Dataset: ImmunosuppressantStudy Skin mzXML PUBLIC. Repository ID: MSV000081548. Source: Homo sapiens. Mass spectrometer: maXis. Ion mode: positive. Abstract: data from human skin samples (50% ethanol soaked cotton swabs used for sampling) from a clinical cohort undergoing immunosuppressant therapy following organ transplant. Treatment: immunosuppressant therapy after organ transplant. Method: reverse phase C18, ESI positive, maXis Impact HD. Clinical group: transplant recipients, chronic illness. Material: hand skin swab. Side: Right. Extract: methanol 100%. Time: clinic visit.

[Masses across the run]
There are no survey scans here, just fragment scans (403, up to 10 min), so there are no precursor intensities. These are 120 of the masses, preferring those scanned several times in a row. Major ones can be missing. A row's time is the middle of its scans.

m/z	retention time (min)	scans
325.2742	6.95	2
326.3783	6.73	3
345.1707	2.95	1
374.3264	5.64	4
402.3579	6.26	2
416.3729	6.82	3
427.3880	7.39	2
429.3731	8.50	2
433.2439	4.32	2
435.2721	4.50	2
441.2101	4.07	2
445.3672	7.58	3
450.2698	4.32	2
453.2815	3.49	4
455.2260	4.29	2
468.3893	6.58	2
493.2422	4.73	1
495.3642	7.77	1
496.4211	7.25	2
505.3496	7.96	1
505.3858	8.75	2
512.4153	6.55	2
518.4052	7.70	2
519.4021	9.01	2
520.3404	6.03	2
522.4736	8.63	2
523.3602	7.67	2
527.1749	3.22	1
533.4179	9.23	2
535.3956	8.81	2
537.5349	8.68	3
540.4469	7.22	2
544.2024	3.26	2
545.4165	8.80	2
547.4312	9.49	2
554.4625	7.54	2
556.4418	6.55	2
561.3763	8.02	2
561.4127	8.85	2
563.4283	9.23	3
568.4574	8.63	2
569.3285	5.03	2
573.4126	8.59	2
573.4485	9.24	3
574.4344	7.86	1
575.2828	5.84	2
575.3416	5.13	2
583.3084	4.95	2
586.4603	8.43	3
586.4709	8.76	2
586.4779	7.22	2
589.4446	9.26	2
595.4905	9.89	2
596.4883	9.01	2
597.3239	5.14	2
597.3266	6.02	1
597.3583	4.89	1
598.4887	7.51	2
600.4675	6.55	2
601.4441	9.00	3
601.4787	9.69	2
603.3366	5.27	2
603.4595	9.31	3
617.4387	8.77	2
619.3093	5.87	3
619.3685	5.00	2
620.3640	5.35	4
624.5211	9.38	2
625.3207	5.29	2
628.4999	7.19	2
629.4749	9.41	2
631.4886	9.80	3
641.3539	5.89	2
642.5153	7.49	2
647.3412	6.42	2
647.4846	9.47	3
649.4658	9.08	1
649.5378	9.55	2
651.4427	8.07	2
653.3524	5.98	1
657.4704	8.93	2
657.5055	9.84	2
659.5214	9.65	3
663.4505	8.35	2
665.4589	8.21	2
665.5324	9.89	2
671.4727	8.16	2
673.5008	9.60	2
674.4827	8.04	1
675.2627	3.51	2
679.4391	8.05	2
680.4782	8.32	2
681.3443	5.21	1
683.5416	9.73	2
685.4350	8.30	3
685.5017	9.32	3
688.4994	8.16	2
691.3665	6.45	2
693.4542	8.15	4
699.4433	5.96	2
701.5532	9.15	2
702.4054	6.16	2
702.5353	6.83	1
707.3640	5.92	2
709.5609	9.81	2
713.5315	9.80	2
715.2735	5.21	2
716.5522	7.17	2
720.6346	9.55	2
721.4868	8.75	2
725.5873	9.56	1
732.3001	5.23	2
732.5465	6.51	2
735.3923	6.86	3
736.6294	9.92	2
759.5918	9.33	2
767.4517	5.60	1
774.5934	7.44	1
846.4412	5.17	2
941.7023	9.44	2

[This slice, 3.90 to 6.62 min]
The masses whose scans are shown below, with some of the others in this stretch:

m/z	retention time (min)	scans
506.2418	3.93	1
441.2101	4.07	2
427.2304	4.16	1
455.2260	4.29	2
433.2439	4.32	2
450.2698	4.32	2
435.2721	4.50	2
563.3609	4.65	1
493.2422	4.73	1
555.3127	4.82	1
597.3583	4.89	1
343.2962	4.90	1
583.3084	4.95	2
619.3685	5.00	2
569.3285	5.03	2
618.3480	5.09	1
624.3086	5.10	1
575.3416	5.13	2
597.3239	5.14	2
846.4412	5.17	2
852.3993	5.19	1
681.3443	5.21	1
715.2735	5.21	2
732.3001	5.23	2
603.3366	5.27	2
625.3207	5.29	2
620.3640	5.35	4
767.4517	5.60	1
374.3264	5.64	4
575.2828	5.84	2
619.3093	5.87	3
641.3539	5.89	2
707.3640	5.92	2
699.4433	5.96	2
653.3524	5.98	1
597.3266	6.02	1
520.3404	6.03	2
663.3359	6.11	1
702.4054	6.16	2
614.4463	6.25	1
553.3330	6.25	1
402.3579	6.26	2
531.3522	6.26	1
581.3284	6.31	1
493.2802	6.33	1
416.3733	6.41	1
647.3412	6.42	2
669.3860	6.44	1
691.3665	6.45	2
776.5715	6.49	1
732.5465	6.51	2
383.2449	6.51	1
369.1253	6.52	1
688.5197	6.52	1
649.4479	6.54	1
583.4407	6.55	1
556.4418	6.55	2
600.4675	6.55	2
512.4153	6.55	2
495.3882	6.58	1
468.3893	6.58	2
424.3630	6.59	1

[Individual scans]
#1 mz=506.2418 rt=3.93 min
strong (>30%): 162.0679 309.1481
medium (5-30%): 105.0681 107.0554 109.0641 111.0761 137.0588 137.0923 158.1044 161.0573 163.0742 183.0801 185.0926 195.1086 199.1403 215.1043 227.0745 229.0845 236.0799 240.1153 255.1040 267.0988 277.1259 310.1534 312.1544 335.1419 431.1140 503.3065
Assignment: Tentative composition C26H36NO9+. This scan alone may not settle the call. Estimated probability 0.72.
Peak formulas, by exact mass: 109.0641 C7H9O+; 137.0588 C8H9O2+; 162.0679 C10H10O2+•; 183.0801 C13H11O+; 255.1040 C19H13N+•; 309.1481 C20H21O3+ loss of C6H15NO6

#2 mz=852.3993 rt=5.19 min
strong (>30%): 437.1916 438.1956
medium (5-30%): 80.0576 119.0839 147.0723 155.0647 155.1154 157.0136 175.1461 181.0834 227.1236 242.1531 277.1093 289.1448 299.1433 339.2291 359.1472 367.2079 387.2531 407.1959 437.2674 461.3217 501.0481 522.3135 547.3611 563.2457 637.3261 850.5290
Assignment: Tentative composition C48H60NaO12+. What was isolated is the M+1 isotope of that ion. Estimated probability 0.66.

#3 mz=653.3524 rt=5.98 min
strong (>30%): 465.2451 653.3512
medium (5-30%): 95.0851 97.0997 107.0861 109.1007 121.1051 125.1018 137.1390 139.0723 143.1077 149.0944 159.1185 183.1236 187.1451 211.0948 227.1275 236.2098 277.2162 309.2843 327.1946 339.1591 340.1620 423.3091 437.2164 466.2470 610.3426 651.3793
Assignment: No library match. No confident formula. Small ions: 143.1077 C8H15O2+, 109.1007 C8H13+, 107.0861 C8H11+, 95.0851 C7H11+.

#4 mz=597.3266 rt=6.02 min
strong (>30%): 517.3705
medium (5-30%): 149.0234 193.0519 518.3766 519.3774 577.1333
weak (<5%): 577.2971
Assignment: Tentatively CCCCCCCCCCCCOCCOCCOCCOCCOCCOCCOCCOS(=O)(=O)O or a related isomer (C26H54O11S, [M+Na]+). Estimated probability 0.64. Class: Organic sulfuric acids and derivatives. This scan alone may not settle the call.
Peak formulas, by exact mass: 149.0234 C8H5O3+; 193.0519 C7H13O4S+; 517.3705 C26H54NaO8+ loss of SO3

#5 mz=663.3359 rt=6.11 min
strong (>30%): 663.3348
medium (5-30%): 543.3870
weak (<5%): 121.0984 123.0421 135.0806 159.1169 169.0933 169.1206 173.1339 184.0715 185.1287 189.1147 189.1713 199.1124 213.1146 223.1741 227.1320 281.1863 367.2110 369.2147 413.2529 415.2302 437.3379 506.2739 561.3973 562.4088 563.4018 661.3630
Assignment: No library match. No confident formula. Small ions: 159.1169 C12H15+.

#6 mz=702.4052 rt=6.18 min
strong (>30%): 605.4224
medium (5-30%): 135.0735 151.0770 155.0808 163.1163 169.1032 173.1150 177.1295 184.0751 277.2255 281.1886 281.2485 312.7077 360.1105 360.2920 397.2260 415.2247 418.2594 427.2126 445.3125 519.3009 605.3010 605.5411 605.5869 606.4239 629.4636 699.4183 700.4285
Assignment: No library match. No confident formula.

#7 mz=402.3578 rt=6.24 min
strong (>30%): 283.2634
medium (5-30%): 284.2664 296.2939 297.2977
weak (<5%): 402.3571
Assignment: Tentatively 2-hexadecanoyloxyethyl-bis(2-hydroxyethyl)-methylazanium, CCCCCCCCCCCCCCCC(=O)OCC[N+](C)(CCO)CCO or a related isomer (C23H48NO4, [M]+). Estimated probability 0.69.
Peak formulas, by exact mass: 283.2634 C18H35O2+ loss of C5H13NO2; 296.2939 C19H38NO+ loss of C4H10O3; 402.3571 precursor

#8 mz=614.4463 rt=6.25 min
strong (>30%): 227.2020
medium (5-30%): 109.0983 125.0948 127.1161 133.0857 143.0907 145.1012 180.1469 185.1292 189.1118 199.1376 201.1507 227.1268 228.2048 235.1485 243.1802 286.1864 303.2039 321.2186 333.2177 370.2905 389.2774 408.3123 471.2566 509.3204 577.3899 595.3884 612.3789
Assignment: Tentatively CCCCCCCCCCCC(=O)OCCOCCOCCOCCOCCOCCOCCOCCOCCO or a related isomer (C30H60O11, [M+NH4]+). Estimated probability 0.59.
Peak formulas, by exact mass: 133.0857 C6H13O3+; 145.1012 C11H13+; 189.1118 C9H17O4+; 227.1268 C12H19O4+; 227.2020 C14H27O2+; 235.1485 C18H19+

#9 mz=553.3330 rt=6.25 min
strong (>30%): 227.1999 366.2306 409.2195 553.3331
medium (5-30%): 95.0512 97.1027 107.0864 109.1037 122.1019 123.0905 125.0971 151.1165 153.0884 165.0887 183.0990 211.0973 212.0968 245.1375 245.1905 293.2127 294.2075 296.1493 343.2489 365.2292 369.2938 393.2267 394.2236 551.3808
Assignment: Tentative composition C28H50NaO9+.
Peak formulas, by exact mass: 107.0864 C8H11+; 125.0971 C8H13O+; 153.0884 C7H14NaO2+; 165.0887 C8H14NaO2+; 183.0990 C8H16NaO3+; 211.0973 C11H15O4+; 227.1999 C14H27O2+; 245.1905 C17H25O+; 293.2127 C18H29O3+; 343.2489 C19H35O5+; 365.2292 C19H34NaO5+ loss of C9H16O4; 393.2267 C20H34NaO6+ loss of C8H16O3; 409.2195 C20H34NaO7+ loss of C8H16O2; 553.3331 precursor

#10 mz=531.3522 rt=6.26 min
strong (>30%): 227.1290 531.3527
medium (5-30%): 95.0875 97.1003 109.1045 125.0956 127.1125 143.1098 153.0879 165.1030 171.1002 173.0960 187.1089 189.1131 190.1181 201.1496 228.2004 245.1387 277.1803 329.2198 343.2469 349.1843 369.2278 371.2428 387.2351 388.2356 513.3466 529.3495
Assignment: Tentative composition C28H51O9+.
Peak formulas, by exact mass: 97.1003 C7H13+; 125.0956 C8H13O+; 127.1125 C8H15O+; 173.0960 C12H13O+; 189.1131 C9H17O4+; 201.1496 C11H21O3+; 227.1290 C12H19O4+; 245.1387 C12H21O5+; 277.1803 C17H25O3+; 343.2469 C19H35O5+ loss of C9H16O4; 349.1843 C16H29O8+ loss of C12H22O; 369.2278 C20H33O6+ loss of C8H18O3; 371.2428 C20H35O6+ loss of C8H16O3

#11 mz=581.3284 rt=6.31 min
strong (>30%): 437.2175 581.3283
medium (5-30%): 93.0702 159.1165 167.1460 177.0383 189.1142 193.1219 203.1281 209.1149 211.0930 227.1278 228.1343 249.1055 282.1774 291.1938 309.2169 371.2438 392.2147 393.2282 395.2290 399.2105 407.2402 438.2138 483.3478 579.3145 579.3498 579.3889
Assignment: Tentative composition C29H50NaO10+.
Peak formulas, by exact mass: 93.0702 C7H9+; 159.1165 C12H15+; 177.0383 C6H9O6+; 193.1219 C12H17O2+; 203.1281 C10H19O4+; 209.1149 C10H18NaO3+; 211.0930 C9H16NaO4+; 227.1278 C12H19O4+; 371.2438 C20H35O6+; 392.2147 C20H33NaO6+•; 393.2282 C22H33O6+; 395.2290 C18H35O9+ loss of C11H15NaO; 407.2402 C21H36NaO6+ loss of C8H14O4; 437.2175 C21H34NaO8+ loss of C8H16O2; 581.3283 precursor

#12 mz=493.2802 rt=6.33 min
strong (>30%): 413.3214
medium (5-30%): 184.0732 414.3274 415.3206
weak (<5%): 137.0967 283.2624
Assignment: Ion C22H46NaO8S+, likely [M+Na]+ of C22H46O8S; structure open. This scan alone may not settle the call. Estimated probability 0.76.
Peak formulas, by exact mass: 137.0967 C9H13O+; 283.2624 C18H35O2+; 413.3214 C22H46NaO5+ loss of SO3
Structure candidates for C22H46O8S [M+Na]+, most likely first: CCCCCCCCCCCCCCOCCOCCOCCOCCOS(=O)(=O)O 0.36; not listed 0.64

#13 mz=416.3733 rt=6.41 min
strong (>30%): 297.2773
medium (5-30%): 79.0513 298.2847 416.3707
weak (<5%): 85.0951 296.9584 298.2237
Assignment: Tentative composition C24H50NO4+. This scan alone may not settle the call. Estimated probability 0.83.
Peak formulas, by exact mass: 297.2773 C19H37O2+ loss of C5H13NO2; 416.3707 precursor

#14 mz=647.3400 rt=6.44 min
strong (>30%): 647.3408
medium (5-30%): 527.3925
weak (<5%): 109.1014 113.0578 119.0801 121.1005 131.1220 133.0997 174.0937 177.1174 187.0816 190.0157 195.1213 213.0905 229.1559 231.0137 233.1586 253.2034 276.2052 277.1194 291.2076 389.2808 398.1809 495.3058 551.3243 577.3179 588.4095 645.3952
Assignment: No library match. No confident formula. Small ions: 121.1005 C9H13+, 109.1014 C8H13+.

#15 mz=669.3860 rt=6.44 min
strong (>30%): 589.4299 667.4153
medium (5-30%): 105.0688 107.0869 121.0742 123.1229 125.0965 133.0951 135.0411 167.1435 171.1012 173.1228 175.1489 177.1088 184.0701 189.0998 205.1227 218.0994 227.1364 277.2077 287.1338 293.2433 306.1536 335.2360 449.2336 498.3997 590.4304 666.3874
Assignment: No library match. No confident formula. Neutral losses: SO3 to 589.4299. Small ions: 167.1435 C11H19O+, 125.0965 C8H13O+.

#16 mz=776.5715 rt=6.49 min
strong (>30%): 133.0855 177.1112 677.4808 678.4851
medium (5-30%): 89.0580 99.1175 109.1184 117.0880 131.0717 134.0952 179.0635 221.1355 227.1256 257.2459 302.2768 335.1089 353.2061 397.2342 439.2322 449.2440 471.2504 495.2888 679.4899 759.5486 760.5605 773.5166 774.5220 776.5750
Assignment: Tentatively CCCCCCCCCCCCOCCOCCOCCOCCOCCOCCOCCOCCOCCOCCOCCOCCOCCO or a related isomer (C38H78O14, [M+NH4]+). Estimated probability 0.51. Class: Organooxygen compounds. This scan alone may not settle the call.
Peak formulas, by exact mass: 99.1175 C7H15+; 133.0855 C6H13O3+; 177.1112 C8H17O4+; 677.4808 C36H69O11+; 759.5486 C38H79O14+ loss of NH3; 776.5750 precursor
Structure candidates for C38H78O14 [M+NH4]+, most likely first: CCCCCCCCCCCCOCCOCCOCCOCCOCCOCCOCCOCCOCCOCCOCCOCCOCCO 0.30; not listed 0.70

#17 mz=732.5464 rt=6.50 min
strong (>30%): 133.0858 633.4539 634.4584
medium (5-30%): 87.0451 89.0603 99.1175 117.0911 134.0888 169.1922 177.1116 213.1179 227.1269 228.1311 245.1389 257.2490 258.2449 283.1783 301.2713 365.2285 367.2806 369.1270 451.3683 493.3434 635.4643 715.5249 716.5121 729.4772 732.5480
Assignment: Ion C36H78NO13+, likely [M+NH4]+ of C36H74O13; structure open. Estimated probability 0.75.
Peak formulas, by exact mass: 87.0451 C4H7O2+; 89.0603 C4H9O2+; 99.1175 C7H15+; 117.0911 C6H13O2+; 133.0858 C6H13O3+; 177.1116 C8H17O4+; 227.1269 C12H19O4+; 245.1389 C12H21O5+; 257.2490 C16H33O2+; 633.4539 C34H65O10+; 715.5249 C36H75O13+ loss of NH3; 716.5121 C35H74NO13+ loss of CH4; 732.5480 precursor
Structure candidates for C36H74O13 [M+NH4]+, most likely first: CCCCCCCCCCCCOCCOCCOCCOCCOCCOCCOCCOCCOCCOCCOCCOCCO 0.39; CCCCCCCCCCCCC(O)COCCOCCOCCOCCOCCOCCOCCOCCOCCOCCOCCO 0.04; CCCCCCCOCCOCCOCCOCCOCCOCCOCCOCCOCCOCCOCCOCCOCCCCC 0.04; CCCCCCCCOCCOCCOCCOCCOCCOCCOCCOCCOCCOCCOCCOCCOCCCC 0.03; not listed 0.50

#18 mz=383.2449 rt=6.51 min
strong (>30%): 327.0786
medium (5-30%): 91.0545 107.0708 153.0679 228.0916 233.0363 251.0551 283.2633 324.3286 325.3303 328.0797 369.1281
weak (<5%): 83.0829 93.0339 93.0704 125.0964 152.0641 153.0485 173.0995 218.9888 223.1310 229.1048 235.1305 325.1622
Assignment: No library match. No confident formula. Small ions: 107.0708 C4H11O3+, 91.0545 C7H7+.

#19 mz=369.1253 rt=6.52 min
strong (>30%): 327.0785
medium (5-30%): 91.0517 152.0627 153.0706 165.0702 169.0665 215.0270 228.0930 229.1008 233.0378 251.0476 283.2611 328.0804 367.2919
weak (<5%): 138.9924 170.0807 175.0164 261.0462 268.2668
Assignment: Ion C21H22O4P+, likely [M+H]+ of C21H21O4P; structure open. This scan alone may not settle the call. Estimated probability 0.81.
Peak formulas, by exact mass: 152.0627 C12H8+•; 153.0706 C12H9+; 165.0702 C13H9+; 175.0164 C6H8O4P+ loss of C15H14; 229.1008 C18H13+ loss of C3H9O4P; 251.0476 C12H12O4P+ loss of C9H10; 327.0785 C18H16O4P+ loss of C3H6

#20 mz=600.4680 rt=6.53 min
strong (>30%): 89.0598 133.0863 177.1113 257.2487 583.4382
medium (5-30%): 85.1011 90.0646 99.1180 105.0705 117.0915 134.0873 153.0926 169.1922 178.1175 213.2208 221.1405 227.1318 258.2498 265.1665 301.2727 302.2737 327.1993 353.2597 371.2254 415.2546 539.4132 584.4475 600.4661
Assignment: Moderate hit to Polidocanol, CCCCCCCCCCCCOCCOCCOCCOCCOCCOCCOCCOCCOCCO; C30H62O10 as [M+NH4]+. The formula is firmer than the structure. Chain, branch and double-bond positions are not determined. Belongs to Organic oxygen compounds > Organooxygen compounds.
Peak formulas, by exact mass: 85.1011 C6H13+; 89.0598 C4H9O2+; 117.0915 C6H13O2+; 133.0863 C6H13O3+; 177.1113 C8H17O4+; 213.2208 C14H29O+; 221.1405 C13H19NO2+•; 257.2487 C16H33O2+; 301.2727 C18H37O3+; 415.2546 C18H39O10+ loss of C12H27N; 583.4382 C30H63O10+ loss of NH3; 600.4661 precursor

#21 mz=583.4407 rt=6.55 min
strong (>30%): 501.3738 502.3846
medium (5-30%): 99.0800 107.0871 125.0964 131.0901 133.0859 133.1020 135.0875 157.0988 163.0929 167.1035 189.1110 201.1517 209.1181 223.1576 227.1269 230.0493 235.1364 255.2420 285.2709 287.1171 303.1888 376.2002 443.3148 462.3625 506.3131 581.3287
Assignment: Elutes with scan 20, and the two masses fit one molecule, C30H62O10, as [M+NH4]+ there and [M+H]+ here. From this scan alone: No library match. No confident formula. Small ions: 133.1020 C10H13+, 125.0964 C8H13O+.

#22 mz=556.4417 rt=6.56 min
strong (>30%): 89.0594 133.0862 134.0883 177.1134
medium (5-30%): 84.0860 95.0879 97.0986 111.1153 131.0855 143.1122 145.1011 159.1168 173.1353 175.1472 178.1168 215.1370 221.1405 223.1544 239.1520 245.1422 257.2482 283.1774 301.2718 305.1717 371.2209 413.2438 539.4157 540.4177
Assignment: Tentatively Octaethylene glycol monododecyl ether, CCCCCCCCCCCCOCCOCCOCCOCCOCCOCCOCCOCCO or a related isomer (C28H58O9, [M+NH4]+). Estimated probability 0.66. Class: Organooxygen compounds.
Peak formulas, by exact mass: 89.0594 C4H9O2+; 131.0855 C10H11+; 133.0862 C6H13O3+; 145.1011 C11H13+; 159.1168 C12H15+; 175.1472 C13H19+; 177.1134 C8H17O4+; 221.1405 C13H19NO2+•; 223.1544 C10H23O5+; 239.1520 C13H21NO3+•; 257.2482 C16H33O2+; 539.4157 C28H59O9+ loss of NH3

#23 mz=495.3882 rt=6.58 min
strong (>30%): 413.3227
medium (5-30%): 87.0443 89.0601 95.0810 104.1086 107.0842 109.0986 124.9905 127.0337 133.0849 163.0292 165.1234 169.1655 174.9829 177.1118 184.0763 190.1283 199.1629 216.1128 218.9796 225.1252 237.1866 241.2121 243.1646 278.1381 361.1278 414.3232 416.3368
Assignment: Tentative composition C26H55O8+. This spectrum alone may not be enough to confirm it.

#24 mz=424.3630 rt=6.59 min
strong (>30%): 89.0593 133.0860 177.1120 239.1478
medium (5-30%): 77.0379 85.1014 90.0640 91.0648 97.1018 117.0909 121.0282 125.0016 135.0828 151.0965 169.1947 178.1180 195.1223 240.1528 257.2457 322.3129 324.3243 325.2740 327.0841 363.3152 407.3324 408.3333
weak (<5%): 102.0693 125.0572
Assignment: [M+NH4]+ of C22H46O6; probably Laureth-5, CCCCCCCCCCCCOCCOCCOCCOCCOCCO or a near isomer. Estimated probability 0.78. Class: Organooxygen compounds.
Peak formulas, by exact mass: 77.0379 C6H5+; 85.1014 C6H13+; 97.1018 C7H13+; 117.0909 C6H13O2+; 151.0965 C6H15O4+; 169.1947 C12H25+; 195.1223 C8H19O5+; 239.1478 C10H23O6+ loss of C12H27N; 324.3243 C21H42NO+; 325.2740 C20H37O3+

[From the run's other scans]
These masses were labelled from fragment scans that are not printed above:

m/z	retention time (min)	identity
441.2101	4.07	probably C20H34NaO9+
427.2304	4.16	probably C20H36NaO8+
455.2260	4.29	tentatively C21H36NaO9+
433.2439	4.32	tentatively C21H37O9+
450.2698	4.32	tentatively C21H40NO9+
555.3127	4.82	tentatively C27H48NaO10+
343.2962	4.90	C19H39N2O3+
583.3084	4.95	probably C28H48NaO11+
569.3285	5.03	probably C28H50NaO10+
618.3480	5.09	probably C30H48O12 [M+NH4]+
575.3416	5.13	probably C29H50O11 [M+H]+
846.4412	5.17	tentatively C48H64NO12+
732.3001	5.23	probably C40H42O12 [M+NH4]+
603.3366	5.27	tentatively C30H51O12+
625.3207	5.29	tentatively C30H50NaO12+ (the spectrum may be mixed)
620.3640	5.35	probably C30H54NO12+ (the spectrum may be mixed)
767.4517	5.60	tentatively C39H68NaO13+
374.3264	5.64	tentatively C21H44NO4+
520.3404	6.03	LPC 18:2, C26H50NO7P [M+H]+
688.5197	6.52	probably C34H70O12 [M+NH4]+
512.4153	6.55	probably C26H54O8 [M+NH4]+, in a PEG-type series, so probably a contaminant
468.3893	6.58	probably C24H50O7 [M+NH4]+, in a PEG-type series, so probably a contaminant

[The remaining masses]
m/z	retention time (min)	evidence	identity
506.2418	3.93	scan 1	tentatively C26H36NO9+
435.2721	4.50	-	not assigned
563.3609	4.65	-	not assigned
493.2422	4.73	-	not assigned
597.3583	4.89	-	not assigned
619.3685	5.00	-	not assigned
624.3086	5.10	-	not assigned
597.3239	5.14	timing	probably [M+Na]+ of the molecule that gives 575.3416 (C29H50O11)
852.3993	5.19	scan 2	perhaps an isotope peak of C48H60NaO12+
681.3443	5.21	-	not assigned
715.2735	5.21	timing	probably [M+H]+ of the molecule that gives 732.3001 (C40H42O12)
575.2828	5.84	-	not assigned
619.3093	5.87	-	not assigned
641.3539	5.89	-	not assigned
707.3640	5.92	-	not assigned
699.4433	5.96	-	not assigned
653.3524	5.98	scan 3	not assigned
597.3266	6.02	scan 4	tentatively CCCCCCCCCCCCOCCOCCOCCOCCOCCOCCOCCOS(=O)(=O)O or an isomer, C26H54O11S [M+Na]+, usually a lab contaminant
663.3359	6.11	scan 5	not assigned
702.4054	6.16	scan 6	not assigned
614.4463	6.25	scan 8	tentatively CCCCCCCCCCCC(=O)OCCOCCOCCOCCOCCOCCOCCOCCOCCO or an isomer, C30H60O11 [M+NH4]+, usually a lab contaminant
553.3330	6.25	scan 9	tentatively C28H50NaO9+
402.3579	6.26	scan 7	tentatively 2-hexadecanoyloxyethyl-bis(2-hydroxyethyl)-methylazanium or an isomer, C23H48NO4 [M]+, usually a lab contaminant
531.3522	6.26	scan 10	tentatively C28H51O9+
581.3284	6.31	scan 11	tentatively C29H50NaO10+
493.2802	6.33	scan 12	probably C22H46O8S [M+Na]+
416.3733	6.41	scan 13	tentatively C24H50NO4+
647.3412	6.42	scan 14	not assigned
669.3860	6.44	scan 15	not assigned
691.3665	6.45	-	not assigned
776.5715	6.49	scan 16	tentatively CCCCCCCCCCCCOCCOCCOCCOCCOCCOCCOCCOCCOCCOCCOCCOCCOCCO or an isomer, C38H78O14 [M+NH4]+, usually a lab contaminant
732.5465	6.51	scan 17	probably C36H74O13 [M+NH4]+
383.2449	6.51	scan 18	not assigned
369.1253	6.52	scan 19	probably C21H21O4P [M+H]+
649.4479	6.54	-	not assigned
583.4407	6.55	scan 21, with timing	probably [M+H]+ of the molecule that gives 600.4675 (tentatively Polidocanol or an isomer), usually a lab contaminant
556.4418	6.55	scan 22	tentatively Octaethylene glycol monododecyl ether or an isomer, C28H58O9 [M+NH4]+, usually a lab contaminant
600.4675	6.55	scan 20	tentatively Polidocanol or an isomer, C30H62O10 [M+NH4]+, usually a lab contaminant
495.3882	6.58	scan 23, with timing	probably [M+H]+ of the molecule that gives 512.4153 (C26H54O8), in a PEG-type series, so probably a contaminant
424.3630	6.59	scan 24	likely Laureth-5 or an isomer, C22H46O6 [M+NH4]+, usually a lab contaminant

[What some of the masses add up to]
- At 5.13 min, 2 masses probably come from one molecule, C29H50O11: 575.3416 [M+H]+ and 597.3239 [M+Na]+.
- At 5.23 min, 2 masses probably come from one molecule, C40H42O12: 732.3001 [M+NH4]+ and 715.2735 [M+H]+.
- At 6.55 min, 2 masses probably come from one molecule, tentatively Polidocanol or an isomer (C30H62O10), usually a lab contaminant: 600.4675 [M+NH4]+ and 583.4407 [M+H]+.
- At 6.55 min, 2 masses probably come from one molecule, C26H54O8, in a PEG-type series, so probably a contaminant: 512.4153 [M+NH4]+ and 495.3882 [M+H]+.